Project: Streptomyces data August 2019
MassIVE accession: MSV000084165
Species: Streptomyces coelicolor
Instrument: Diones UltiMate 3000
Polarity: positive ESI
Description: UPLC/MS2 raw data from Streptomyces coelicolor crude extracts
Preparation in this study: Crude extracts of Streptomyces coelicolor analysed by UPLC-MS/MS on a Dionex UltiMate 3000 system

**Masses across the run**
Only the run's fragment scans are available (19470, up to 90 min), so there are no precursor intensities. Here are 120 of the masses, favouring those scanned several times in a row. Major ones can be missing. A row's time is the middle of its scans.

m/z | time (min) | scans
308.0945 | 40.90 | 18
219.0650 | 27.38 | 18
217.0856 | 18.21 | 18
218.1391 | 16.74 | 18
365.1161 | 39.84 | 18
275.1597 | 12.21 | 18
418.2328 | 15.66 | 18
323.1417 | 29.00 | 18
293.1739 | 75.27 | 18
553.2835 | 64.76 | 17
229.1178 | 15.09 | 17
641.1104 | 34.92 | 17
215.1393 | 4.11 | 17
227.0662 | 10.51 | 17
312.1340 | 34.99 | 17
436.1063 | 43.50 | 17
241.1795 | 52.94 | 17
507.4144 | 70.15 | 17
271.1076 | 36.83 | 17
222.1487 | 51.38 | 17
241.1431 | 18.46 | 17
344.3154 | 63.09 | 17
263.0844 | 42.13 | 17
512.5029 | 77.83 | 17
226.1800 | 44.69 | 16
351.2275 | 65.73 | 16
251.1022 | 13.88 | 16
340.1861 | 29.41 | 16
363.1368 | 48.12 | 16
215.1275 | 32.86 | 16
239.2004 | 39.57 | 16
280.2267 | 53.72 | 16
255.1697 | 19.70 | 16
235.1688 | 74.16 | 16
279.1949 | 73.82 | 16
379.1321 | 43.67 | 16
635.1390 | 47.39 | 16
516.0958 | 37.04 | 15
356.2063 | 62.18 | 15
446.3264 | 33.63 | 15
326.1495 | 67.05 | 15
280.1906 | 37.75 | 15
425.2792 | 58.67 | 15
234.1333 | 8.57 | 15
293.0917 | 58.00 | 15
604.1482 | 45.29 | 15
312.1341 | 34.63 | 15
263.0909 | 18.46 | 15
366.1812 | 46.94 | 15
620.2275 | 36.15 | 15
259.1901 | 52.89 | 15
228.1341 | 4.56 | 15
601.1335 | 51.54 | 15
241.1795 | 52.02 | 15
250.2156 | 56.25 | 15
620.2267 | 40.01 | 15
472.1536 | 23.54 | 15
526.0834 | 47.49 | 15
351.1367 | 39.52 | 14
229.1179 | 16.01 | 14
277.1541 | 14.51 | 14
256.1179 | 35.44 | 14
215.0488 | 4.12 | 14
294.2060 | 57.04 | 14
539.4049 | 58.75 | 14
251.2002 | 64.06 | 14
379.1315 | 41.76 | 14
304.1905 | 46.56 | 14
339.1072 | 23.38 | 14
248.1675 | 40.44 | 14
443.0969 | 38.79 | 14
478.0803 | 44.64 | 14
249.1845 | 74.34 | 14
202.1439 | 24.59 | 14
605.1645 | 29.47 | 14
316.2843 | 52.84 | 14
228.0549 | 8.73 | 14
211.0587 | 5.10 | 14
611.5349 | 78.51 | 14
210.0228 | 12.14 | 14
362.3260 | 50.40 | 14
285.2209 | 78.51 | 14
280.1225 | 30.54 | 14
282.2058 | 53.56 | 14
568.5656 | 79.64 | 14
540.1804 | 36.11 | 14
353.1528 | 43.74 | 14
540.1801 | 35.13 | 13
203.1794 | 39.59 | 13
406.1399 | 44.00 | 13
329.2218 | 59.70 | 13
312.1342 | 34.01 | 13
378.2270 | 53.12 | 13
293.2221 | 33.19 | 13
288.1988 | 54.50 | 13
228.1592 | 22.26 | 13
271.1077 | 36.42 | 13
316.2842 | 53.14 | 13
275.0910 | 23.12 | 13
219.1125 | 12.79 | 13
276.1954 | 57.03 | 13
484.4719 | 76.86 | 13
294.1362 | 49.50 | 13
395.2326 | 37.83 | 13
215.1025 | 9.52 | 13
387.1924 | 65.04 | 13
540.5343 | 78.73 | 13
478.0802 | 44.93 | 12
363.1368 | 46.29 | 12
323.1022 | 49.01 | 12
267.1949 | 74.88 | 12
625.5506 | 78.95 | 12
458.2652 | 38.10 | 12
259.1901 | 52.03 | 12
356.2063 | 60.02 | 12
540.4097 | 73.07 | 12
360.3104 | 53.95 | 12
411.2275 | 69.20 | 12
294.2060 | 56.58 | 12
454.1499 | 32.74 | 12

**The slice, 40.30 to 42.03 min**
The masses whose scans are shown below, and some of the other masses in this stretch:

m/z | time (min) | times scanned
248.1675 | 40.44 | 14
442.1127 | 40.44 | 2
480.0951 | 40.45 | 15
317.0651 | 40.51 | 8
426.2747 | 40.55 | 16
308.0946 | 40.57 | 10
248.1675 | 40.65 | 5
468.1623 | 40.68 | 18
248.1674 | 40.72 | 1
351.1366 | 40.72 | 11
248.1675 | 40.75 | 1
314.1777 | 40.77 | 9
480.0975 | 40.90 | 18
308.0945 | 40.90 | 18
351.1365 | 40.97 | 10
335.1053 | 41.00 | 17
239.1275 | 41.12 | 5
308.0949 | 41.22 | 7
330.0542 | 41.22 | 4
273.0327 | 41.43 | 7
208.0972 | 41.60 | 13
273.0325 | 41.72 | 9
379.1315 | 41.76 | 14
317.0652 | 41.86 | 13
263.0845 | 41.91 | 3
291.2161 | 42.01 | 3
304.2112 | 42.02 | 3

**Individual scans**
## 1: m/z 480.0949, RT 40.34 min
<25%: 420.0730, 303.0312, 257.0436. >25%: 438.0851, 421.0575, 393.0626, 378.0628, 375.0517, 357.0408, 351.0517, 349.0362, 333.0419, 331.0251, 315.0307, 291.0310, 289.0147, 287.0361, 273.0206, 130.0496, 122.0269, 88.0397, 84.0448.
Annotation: C21H22NO10S+; most likely C21H21NO10S as [M+H]+. No structure assigned.
Peak assignments:
  84.0448 = C4H6NO+
  88.0397 = C3H6NO2+
  122.0269 = C3H8NO2S+
  130.0496 = C5H8NO3+
  257.0436 = C14H9O5+
  273.0206 = C14H9O4S+
  287.0361 = C15H11O4S+
  289.0147 = C14H9O5S+
  291.0310 = C14H11O5S+
  303.0312 = C15H11O5S+
  315.0307 = C16H11O5S+
  331.0251 = C16H11O6S+
  333.0419 = C16H13O6S+
  349.0362 = C16H13O7S+
  351.0517 = C16H15O7S+
  357.0408 = C18H13O6S+
  375.0517 = C18H15O7S+
  378.0628 = C17H16NO7S+
  393.0626 = C18H17O8S+ loss of C3H5NO2
  420.0730 = C19H18NO8S+ loss of C2H4O2
  421.0575 = C19H17O9S+ loss of C2H5NO
  438.0851 = C19H20NO9S+ loss of C2H2O

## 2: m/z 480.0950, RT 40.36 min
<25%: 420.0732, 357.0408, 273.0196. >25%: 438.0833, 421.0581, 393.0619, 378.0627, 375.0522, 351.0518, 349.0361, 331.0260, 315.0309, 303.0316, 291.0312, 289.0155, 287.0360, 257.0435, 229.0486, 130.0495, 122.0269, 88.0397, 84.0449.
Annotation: C21H22NO10S+; most likely C21H21NO10S as [M+H]+. No structure assigned.
Peak assignments:
  84.0449 = C4H6NO+
  88.0397 = C3H6NO2+
  122.0269 = C3H8NO2S+
  130.0495 = C5H8NO3+
  229.0486 = C13H9O4+
  257.0435 = C14H9O5+
  273.0196 = C14H9O4S+
  287.0360 = C15H11O4S+
  289.0155 = C14H9O5S+
  291.0312 = C14H11O5S+
  303.0316 = C15H11O5S+
  315.0309 = C16H11O5S+
  331.0260 = C16H11O6S+
  349.0361 = C16H13O7S+
  351.0518 = C16H15O7S+
  357.0408 = C18H13O6S+
  375.0522 = C18H15O7S+
  378.0627 = C17H16NO7S+
  420.0732 = C19H18NO8S+ loss of C2H4O2
  421.0581 = C19H17O9S+ loss of C2H5NO
  438.0833 = C19H20NO9S+ loss of C2H2O

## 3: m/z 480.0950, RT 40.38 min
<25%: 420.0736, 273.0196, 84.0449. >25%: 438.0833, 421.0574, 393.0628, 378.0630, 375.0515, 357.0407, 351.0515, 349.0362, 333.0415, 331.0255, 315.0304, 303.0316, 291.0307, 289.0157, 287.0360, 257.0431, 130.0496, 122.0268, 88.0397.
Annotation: C21H22NO10S+; most likely C21H21NO10S as [M+H]+. No structure assigned.
Peak assignments:
  84.0449 = C4H6NO+
  88.0397 = C3H6NO2+
  122.0268 = C3H8NO2S+
  130.0496 = C5H8NO3+
  257.0431 = C14H9O5+
  273.0196 = C14H9O4S+
  287.0360 = C15H11O4S+
  289.0157 = C14H9O5S+
  291.0307 = C14H11O5S+
  303.0316 = C15H11O5S+
  315.0304 = C16H11O5S+
  331.0255 = C16H11O6S+
  333.0415 = C16H13O6S+
  349.0362 = C16H13O7S+
  351.0515 = C16H15O7S+
  357.0407 = C18H13O6S+
  375.0515 = C18H15O7S+
  378.0630 = C17H16NO7S+
  393.0628 = C18H17O8S+ loss of C3H5NO2
  420.0736 = C19H18NO8S+ loss of C2H4O2
  421.0574 = C19H17O9S+ loss of C2H5NO
  438.0833 = C19H20NO9S+ loss of C2H2O

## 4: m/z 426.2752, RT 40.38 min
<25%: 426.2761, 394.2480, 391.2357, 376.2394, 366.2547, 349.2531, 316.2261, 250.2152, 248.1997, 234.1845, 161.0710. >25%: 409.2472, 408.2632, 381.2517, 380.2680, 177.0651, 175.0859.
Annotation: Ion formula C25H36N3O3+; adduct and structure open.
Peak assignments:
  161.0710 = C9H9N2O+
  175.0859 = C10H11N2O+
  177.0651 = C9H9N2O2+
  234.1845 = C15H24NO+
  248.1997 = C16H26NO+
  250.2152 = C16H28NO+
  316.2261 = C20H30NO2+
  376.2394 = C24H30N3O+
  380.2680 = C24H34N3O+ loss of CH2O2
  381.2517 = C24H33N2O2+ loss of CH3NO
  391.2357 = C25H31N2O2+ loss of H2O + NH3
  394.2480 = C24H32N3O2+ loss of CH4O
  408.2632 = C25H34N3O2+ loss of H2O
  409.2472 = C25H33N2O3+ loss of NH3
  426.2761 = C25H36N3O3+ (precursor)

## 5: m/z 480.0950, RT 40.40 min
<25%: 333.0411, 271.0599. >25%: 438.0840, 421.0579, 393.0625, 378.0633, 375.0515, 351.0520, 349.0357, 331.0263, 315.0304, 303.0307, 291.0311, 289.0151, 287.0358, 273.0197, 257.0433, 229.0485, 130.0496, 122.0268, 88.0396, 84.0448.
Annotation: C21H22NO10S+; most likely C21H21NO10S as [M+H]+. No structure assigned.
Peak assignments:
  84.0448 = C4H6NO+
  88.0396 = C3H6NO2+
  122.0268 = C3H8NO2S+
  130.0496 = C5H8NO3+
  229.0485 = C13H9O4+
  257.0433 = C14H9O5+
  271.0599 = C15H11O5+
  273.0197 = C14H9O4S+
  287.0358 = C15H11O4S+
  289.0151 = C14H9O5S+
  291.0311 = C14H11O5S+
  303.0307 = C15H11O5S+
  315.0304 = C16H11O5S+
  331.0263 = C16H11O6S+
  333.0411 = C16H13O6S+
  349.0357 = C16H13O7S+
  351.0520 = C16H15O7S+
  375.0515 = C18H15O7S+
  378.0633 = C17H16NO7S+
  393.0625 = C18H17O8S+ loss of C3H5NO2
  421.0579 = C19H17O9S+ loss of C2H5NO
  438.0840 = C19H20NO9S+ loss of C2H2O

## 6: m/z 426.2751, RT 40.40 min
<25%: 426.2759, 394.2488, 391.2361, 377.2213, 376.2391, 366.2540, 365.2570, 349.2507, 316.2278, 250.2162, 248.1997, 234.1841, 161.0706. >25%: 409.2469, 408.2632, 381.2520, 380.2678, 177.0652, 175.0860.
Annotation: Ion formula C25H36N3O3+; adduct and structure open.
Peak assignments:
  161.0706 = C9H9N2O+
  175.0860 = C10H11N2O+
  177.0652 = C9H9N2O2+
  234.1841 = C15H24NO+
  248.1997 = C16H26NO+
  250.2162 = C16H28NO+
  316.2278 = C20H30NO2+
  365.2570 = C24H33N2O+ loss of CH3NO2
  366.2540 = C23H32N3O+ loss of C2H4O2
  376.2391 = C24H30N3O+
  377.2213 = C24H29N2O2+
  380.2678 = C24H34N3O+ loss of CH2O2
  381.2520 = C24H33N2O2+ loss of CH3NO
  391.2361 = C25H31N2O2+ loss of H2O + NH3
  394.2488 = C24H32N3O2+ loss of CH4O
  408.2632 = C25H34N3O2+ loss of H2O
  409.2469 = C25H33N2O3+ loss of NH3
  426.2759 = C25H36N3O3+ (precursor)

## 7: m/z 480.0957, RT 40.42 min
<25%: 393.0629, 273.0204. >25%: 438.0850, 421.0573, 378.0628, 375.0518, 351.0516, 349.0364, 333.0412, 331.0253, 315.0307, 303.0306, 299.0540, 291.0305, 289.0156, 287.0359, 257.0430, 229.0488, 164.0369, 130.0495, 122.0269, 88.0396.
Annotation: C21H22NO10S+; most likely C21H21NO10S as [M+H]+. No structure assigned. Class: Carboxylic acids and derivatives.
Peak assignments:
  88.0396 = C3H6NO2+
  122.0269 = C3H8NO2S+
  130.0495 = C5H8NO3+
  164.0369 = C5H10NO3S+
  229.0488 = C13H9O4+
  257.0430 = C14H9O5+
  273.0204 = C14H9O4S+
  287.0359 = C15H11O4S+
  289.0156 = C14H9O5S+
  291.0305 = C14H11O5S+
  299.0540 = C16H11O6+
  303.0306 = C15H11O5S+
  315.0307 = C16H11O5S+
  331.0253 = C16H11O6S+
  333.0412 = C16H13O6S+
  349.0364 = C16H13O7S+
  351.0516 = C16H15O7S+
  375.0518 = C18H15O7S+
  378.0628 = C17H16NO7S+
  393.0629 = C18H17O8S+ loss of C3H5NO2
  421.0573 = C19H17O9S+ loss of C2H5NO
  438.0850 = C19H20NO9S+ loss of C2H2O

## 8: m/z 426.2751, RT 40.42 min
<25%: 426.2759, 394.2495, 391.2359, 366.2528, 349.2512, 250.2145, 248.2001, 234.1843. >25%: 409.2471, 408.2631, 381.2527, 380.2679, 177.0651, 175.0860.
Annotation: Ion formula C25H36N3O3+; adduct and structure open.
Peak assignments:
  175.0860 = C10H11N2O+
  177.0651 = C9H9N2O2+
  234.1843 = C15H24NO+
  248.2001 = C16H26NO+
  250.2145 = C16H28NO+
  366.2528 = C23H32N3O+ loss of C2H4O2
  380.2679 = C24H34N3O+ loss of CH2O2
  381.2527 = C24H33N2O2+ loss of CH3NO
  391.2359 = C25H31N2O2+ loss of H2O + NH3
  394.2495 = C24H32N3O2+ loss of CH4O
  408.2631 = C25H34N3O2+ loss of H2O
  409.2471 = C25H33N2O3+ loss of NH3
  426.2759 = C25H36N3O3+ (precursor)

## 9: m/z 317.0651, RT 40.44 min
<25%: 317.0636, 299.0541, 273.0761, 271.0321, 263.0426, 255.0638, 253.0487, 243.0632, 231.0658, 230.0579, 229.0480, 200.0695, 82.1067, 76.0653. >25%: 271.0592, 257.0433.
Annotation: Ion formula C16H13O7+; adduct and structure open.
Peak assignments:
  229.0480 = C13H9O4+ loss of C3H4O3
  231.0658 = C13H11O4+ loss of C3H2O3
  243.0632 = C14H11O4+ loss of C2H2O3
  253.0487 = C15H9O4+ loss of CH2O2 + H2O
  255.0638 = C15H11O4+ loss of CH2O3
  257.0433 = C14H9O5+ loss of C2H4O2
  271.0592 = C15H11O5+ loss of CH2O2
  273.0761 = C15H13O5+ loss of CO2
  299.0541 = C16H11O6+ loss of H2O
  317.0636 = C16H13O7+ (precursor)

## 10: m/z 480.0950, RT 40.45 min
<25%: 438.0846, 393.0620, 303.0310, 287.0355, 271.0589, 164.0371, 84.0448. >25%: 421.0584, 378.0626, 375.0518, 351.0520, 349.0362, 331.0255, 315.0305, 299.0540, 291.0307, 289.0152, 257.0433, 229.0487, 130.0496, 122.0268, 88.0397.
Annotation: C21H22NO10S+; most likely C21H21NO10S as [M+H]+. No structure assigned. Class: Carboxylic acids and derivatives.
Peak assignments:
  84.0448 = C4H6NO+
  88.0397 = C3H6NO2+
  122.0268 = C3H8NO2S+
  130.0496 = C5H8NO3+
  164.0371 = C5H10NO3S+
  229.0487 = C13H9O4+
  257.0433 = C14H9O5+
  271.0589 = C15H11O5+
  287.0355 = C15H11O4S+
  289.0152 = C14H9O5S+
  291.0307 = C14H11O5S+
  299.0540 = C16H11O6+
  303.0310 = C15H11O5S+
  315.0305 = C16H11O5S+
  331.0255 = C16H11O6S+
  349.0362 = C16H13O7S+
  351.0520 = C16H15O7S+
  375.0518 = C18H15O7S+
  378.0626 = C17H16NO7S+
  421.0584 = C19H17O9S+ loss of C2H5NO
  438.0846 = C19H20NO9S+ loss of C2H2O

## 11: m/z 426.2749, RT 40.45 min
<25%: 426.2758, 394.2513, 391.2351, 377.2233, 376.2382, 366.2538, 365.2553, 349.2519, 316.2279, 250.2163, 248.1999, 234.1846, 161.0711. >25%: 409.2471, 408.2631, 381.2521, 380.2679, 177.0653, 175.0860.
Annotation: C25H36N3O3+; most likely C25H35N3O3 as [M+H]+. No structure assigned.
Peak assignments:
  161.0711 = C9H9N2O+
  175.0860 = C10H11N2O+
  177.0653 = C9H9N2O2+
  234.1846 = C15H24NO+
  248.1999 = C16H26NO+
  250.2163 = C16H28NO+
  316.2279 = C20H30NO2+
  365.2553 = C24H33N2O+ loss of CH3NO2
  366.2538 = C23H32N3O+ loss of C2H4O2
  376.2382 = C24H30N3O+
  377.2233 = C24H29N2O2+
  380.2679 = C24H34N3O+ loss of CH2O2
  381.2521 = C24H33N2O2+ loss of CH3NO
  391.2351 = C25H31N2O2+ loss of H2O + NH3
  408.2631 = C25H34N3O2+ loss of H2O
  409.2471 = C25H33N2O3+ loss of NH3
  426.2758 = C25H36N3O3+ (precursor)

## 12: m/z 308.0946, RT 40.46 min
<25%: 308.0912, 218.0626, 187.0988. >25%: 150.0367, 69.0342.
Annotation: Tentative composition C15H18NO4S+.
Peak assignments:
  69.0342 = C4H5O+
  150.0367 = C8H8NS+
  187.0988 = C12H13NO+•
  218.0626 = C12H12NOS+ loss of C3H6O3
  308.0912 = C15H18NO4S+ (precursor)

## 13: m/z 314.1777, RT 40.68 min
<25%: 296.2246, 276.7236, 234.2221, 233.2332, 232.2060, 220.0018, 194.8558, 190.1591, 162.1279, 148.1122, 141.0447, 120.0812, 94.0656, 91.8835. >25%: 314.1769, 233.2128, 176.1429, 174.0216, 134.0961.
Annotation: Formula candidates: C16H28NO3S+ 0.80. The first would be C16H27NO3S as [M+H]+. Assuming C16H28NO3S+: peaks explained: 234.2221 C16H28N+, 232.2060 C16H26N+, 190.1591 C13H20N+, 176.1429 C12H18N+, 174.0216 C6H8NO3S+, 162.1279 C11H16N+, 148.1122 C10H14N+, 134.0961 C9H12N+, 120.0812 C8H10N+, 94.0656 C6H8N+.

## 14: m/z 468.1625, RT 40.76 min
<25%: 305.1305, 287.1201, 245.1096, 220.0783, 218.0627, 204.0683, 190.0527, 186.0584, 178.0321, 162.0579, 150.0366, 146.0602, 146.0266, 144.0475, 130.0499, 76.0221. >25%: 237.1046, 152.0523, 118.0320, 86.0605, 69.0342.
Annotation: Low-mass fragments fit 130.0499 C5H8NO3+, 86.0605 C4H8NO+, 69.0342 C4H5O+. Formula candidates: C21H30N3O5S2+ 0.11.

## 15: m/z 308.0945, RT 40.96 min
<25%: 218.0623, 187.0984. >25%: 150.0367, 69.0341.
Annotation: Tentative composition C15H18NO4S+.
Peak assignments:
  69.0341 = C4H5O+
  150.0367 = C8H8NS+
  187.0984 = C12H13NO+•
  218.0623 = C12H12NOS+ loss of C3H6O3

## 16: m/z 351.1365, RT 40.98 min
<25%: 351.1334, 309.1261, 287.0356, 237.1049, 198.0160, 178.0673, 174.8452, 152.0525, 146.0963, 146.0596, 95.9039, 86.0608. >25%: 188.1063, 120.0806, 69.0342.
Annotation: C17H23N2O4S+; most likely C17H22N2O4S as [M+H]+. No structure assigned. Class: Carboxylic acids and derivatives.
Peak assignments:
  69.0342 = C4H5O+
  86.0608 = C4H8NO+
  120.0806 = C8H10N+
  146.0596 = C9H8NO+
  146.0963 = C10H12N+
  152.0525 = C8H10NS+
  178.0673 = C10H12NS+
  188.1063 = C12H14NO+
  237.1049 = C12H17N2OS+
  309.1261 = C15H21N2O3S+ loss of C2H2O
  351.1334 = C17H23N2O4S+ (precursor)

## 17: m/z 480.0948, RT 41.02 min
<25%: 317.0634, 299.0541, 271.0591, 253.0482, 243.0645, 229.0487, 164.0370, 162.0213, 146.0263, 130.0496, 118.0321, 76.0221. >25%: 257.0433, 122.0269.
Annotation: C21H22NO10S+; most likely C21H21NO10S as [M+H]+. No structure assigned. Class: Carboxylic acids and derivatives. This scan alone may not settle the call.
Peak assignments:
  76.0221 = C2H6NS+
  118.0321 = C4H8NOS+
  122.0269 = C3H8NO2S+
  130.0496 = C5H8NO3+
  146.0263 = C5H8NO2S+
  162.0213 = C5H8NO3S+
  164.0370 = C5H10NO3S+
  229.0487 = C13H9O4+
  243.0645 = C14H11O4+
  253.0482 = C15H9O4+
  257.0433 = C14H9O5+
  271.0591 = C15H11O5+
  299.0541 = C16H11O6+

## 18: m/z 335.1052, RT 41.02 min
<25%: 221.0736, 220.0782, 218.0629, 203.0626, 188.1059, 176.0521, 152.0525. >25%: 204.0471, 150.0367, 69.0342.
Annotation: Ion formula C16H19N2O4S+; adduct and structure open.
Peak assignments:
  69.0342 = C4H5O+
  150.0367 = C8H8NS+
  152.0525 = C8H10NS+
  176.0521 = C10H10NS+
  188.1059 = C12H14NO+
  203.0626 = C11H11N2S+
  204.0471 = C11H10NOS+
  218.0629 = C12H12NOS+
  220.0782 = C12H14NOS+
  221.0736 = C11H13N2OS+

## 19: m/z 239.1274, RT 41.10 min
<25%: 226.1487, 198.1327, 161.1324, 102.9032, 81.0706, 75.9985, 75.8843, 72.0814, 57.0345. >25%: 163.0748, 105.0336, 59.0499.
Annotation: C13H19O4+; most likely C13H18O4 as [M+H]+. No structure assigned.
Peak assignments:
  59.0499 = C3H7O+
  81.0706 = C6H9+
  105.0336 = C7H5O+
  161.1324 = C12H17+ loss of CH2O4
  163.0748 = C10H11O2+ loss of C3H8O2
Possible structures for C13H18O4 [M+H]+ (probability):
  2-[2-(2-methoxyethoxy)ethoxy]-1-phenylethanone, COCCOCCOCC(=O)c1ccccc1: 14%
  1-(2-hydroxypropoxy)propan-2-yl benzoate, CC(O)COCC(C)OC(=O)c1ccccc1: 9%
  other: 77%

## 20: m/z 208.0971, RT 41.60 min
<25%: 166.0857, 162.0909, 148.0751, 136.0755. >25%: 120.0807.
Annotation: Tentatively N-acetylphenylalanine, CC(=O)NC(Cc1ccccc1)C(=O)O (C11H13NO3, [M+H]+). Class: Carboxylic acids and derivatives.
Peak assignments:
  120.0807 = C8H10N+ loss of C3H4O3
  136.0755 = C8H10NO+ loss of C3H4O2
  148.0751 = C9H10NO+ loss of C2H4O2
  162.0909 = C10H12NO+ loss of CH2O2
  166.0857 = C9H12NO2+ loss of C2H2O
Possible structures for C11H13NO3 [M+H]+ (probability):
  N-acetylphenylalanine, CC(=O)NC(Cc1ccccc1)C(=O)O: 61%
  other: 39%

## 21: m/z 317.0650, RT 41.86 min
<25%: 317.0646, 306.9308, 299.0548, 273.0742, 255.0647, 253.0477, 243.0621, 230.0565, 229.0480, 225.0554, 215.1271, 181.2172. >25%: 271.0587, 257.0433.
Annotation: Ion formula C16H13O7+; adduct and structure open.
Peak assignments:
  225.0554 = C14H9O3+ loss of C2H4O4
  229.0480 = C13H9O4+ loss of C3H4O3
  253.0477 = C15H9O4+ loss of CH2O2 + H2O
  255.0647 = C15H11O4+ loss of CH2O3
  257.0433 = C14H9O5+ loss of C2H4O2
  271.0587 = C15H11O5+ loss of CH2O2
  273.0742 = C15H13O5+ loss of CO2
  299.0548 = C16H11O6+ loss of H2O
  317.0646 = C16H13O7+ (precursor)

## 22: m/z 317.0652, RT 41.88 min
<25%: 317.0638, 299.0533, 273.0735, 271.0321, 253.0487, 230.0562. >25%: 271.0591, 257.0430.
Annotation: Ion formula C16H13O7+; adduct and structure open.
Peak assignments:
  253.0487 = C15H9O4+ loss of CH2O2 + H2O
  257.0430 = C14H9O5+ loss of C2H4O2
  271.0591 = C15H11O5+ loss of CH2O2
  273.0735 = C15H13O5+ loss of CO2
  299.0533 = C16H11O6+ loss of H2O
  317.0638 = C16H13O7+ (precursor)

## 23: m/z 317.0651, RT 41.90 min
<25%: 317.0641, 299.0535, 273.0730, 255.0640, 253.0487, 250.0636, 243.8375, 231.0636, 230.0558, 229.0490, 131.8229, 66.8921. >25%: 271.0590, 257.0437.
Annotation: Ion formula C16H13O7+; adduct and structure open.
Peak assignments:
  229.0490 = C13H9O4+ loss of C3H4O3
  231.0636 = C13H11O4+ loss of C3H2O3
  253.0487 = C15H9O4+ loss of CH2O2 + H2O
  255.0640 = C15H11O4+ loss of CH2O3
  257.0437 = C14H9O5+ loss of C2H4O2
  271.0590 = C15H11O5+ loss of CH2O2
  299.0535 = C16H11O6+ loss of H2O
  317.0641 = C16H13O7+ (precursor)

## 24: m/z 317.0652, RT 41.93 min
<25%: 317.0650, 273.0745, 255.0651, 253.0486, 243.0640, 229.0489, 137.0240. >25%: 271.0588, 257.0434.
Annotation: Ion formula C16H13O7+; adduct and structure open.
Peak assignments:
  137.0240 = C7H5O3+
  229.0489 = C13H9O4+ loss of C3H4O3
  243.0640 = C14H11O4+ loss of C2H2O3
  253.0486 = C15H9O4+ loss of CH2O2 + H2O
  255.0651 = C15H11O4+ loss of CH2O3
  257.0434 = C14H9O5+ loss of C2H4O2
  271.0588 = C15H11O5+ loss of CH2O2
  273.0745 = C15H13O5+ loss of CO2
  317.0650 = C16H13O7+ (precursor)

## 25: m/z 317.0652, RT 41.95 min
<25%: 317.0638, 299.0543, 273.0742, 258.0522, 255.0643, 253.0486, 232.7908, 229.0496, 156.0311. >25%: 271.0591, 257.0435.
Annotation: Ion formula C16H13O7+; adduct and structure open.
Peak assignments:
  229.0496 = C13H9O4+ loss of C3H4O3
  253.0486 = C15H9O4+ loss of CH2O2 + H2O
  255.0643 = C15H11O4+ loss of CH2O3
  257.0435 = C14H9O5+ loss of C2H4O2
  271.0591 = C15H11O5+ loss of CH2O2
  273.0742 = C15H13O5+ loss of CO2
  299.0543 = C16H11O6+ loss of H2O
  317.0638 = C16H13O7+ (precursor)

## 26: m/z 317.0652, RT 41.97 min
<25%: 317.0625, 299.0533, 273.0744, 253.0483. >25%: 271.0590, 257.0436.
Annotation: Ion formula C16H13O7+; adduct and structure open.
Peak assignments:
  253.0483 = C15H9O4+ loss of CH2O2 + H2O
  257.0436 = C14H9O5+ loss of C2H4O2
  271.0590 = C15H11O5+ loss of CH2O2
  273.0744 = C15H13O5+ loss of CO2
  299.0533 = C16H11O6+ loss of H2O
  317.0625 = C16H13O7+ (precursor)

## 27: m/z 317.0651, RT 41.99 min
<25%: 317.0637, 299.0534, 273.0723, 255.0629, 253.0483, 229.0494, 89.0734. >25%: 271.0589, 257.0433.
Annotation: Ion formula C16H13O7+; adduct and structure open.
Peak assignments:
  229.0494 = C13H9O4+ loss of C3H4O3
  253.0483 = C15H9O4+ loss of CH2O2 + H2O
  255.0629 = C15H11O4+ loss of CH2O3
  257.0433 = C14H9O5+ loss of C2H4O2
  271.0589 = C15H11O5+ loss of CH2O2
  299.0534 = C16H11O6+ loss of H2O
  317.0637 = C16H13O7+ (precursor)

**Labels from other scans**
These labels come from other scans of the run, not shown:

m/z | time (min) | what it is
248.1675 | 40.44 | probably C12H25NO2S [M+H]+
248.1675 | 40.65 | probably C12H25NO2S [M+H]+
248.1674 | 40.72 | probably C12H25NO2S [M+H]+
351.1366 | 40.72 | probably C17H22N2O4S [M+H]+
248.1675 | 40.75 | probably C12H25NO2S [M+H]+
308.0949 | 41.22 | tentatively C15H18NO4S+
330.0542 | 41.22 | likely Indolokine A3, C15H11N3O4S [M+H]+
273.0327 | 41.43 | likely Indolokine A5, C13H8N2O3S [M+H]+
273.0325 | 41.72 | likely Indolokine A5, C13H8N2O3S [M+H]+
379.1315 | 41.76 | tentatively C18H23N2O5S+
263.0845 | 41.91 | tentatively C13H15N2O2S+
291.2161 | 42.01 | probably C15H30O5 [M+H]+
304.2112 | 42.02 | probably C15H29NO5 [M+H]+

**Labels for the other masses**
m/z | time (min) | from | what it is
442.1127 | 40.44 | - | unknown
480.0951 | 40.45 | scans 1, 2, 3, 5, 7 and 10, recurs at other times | probably C21H21NO10S [M+H]+ (perhaps background, or a peak's tail)
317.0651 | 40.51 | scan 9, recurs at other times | C16H13O7+ (perhaps background, or a peak's tail)
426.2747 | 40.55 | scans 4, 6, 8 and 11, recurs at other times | probably C25H35N3O3 [M+H]+ (perhaps background, or a peak's tail)
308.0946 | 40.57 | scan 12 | tentatively C15H18NO4S+
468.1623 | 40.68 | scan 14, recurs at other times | unknown (perhaps background, or a peak's tail)
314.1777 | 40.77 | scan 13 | unknown
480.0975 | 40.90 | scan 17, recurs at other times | probably C21H21NO10S [M+H]+ (perhaps background, or a peak's tail)
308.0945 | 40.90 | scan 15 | tentatively C15H18NO4S+
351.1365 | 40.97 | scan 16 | probably C17H22N2O4S [M+H]+
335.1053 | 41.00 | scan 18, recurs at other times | C16H19N2O4S+ (perhaps background, or a peak's tail)
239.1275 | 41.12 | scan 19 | probably C13H18O4 [M+H]+
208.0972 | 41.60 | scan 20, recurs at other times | tentatively N-acetylphenylalanine, C11H13NO3 [M+H]+ (perhaps background, or a peak's tail)
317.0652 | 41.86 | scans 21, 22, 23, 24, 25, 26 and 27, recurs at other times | C16H13O7+ (perhaps background, or a peak's tail)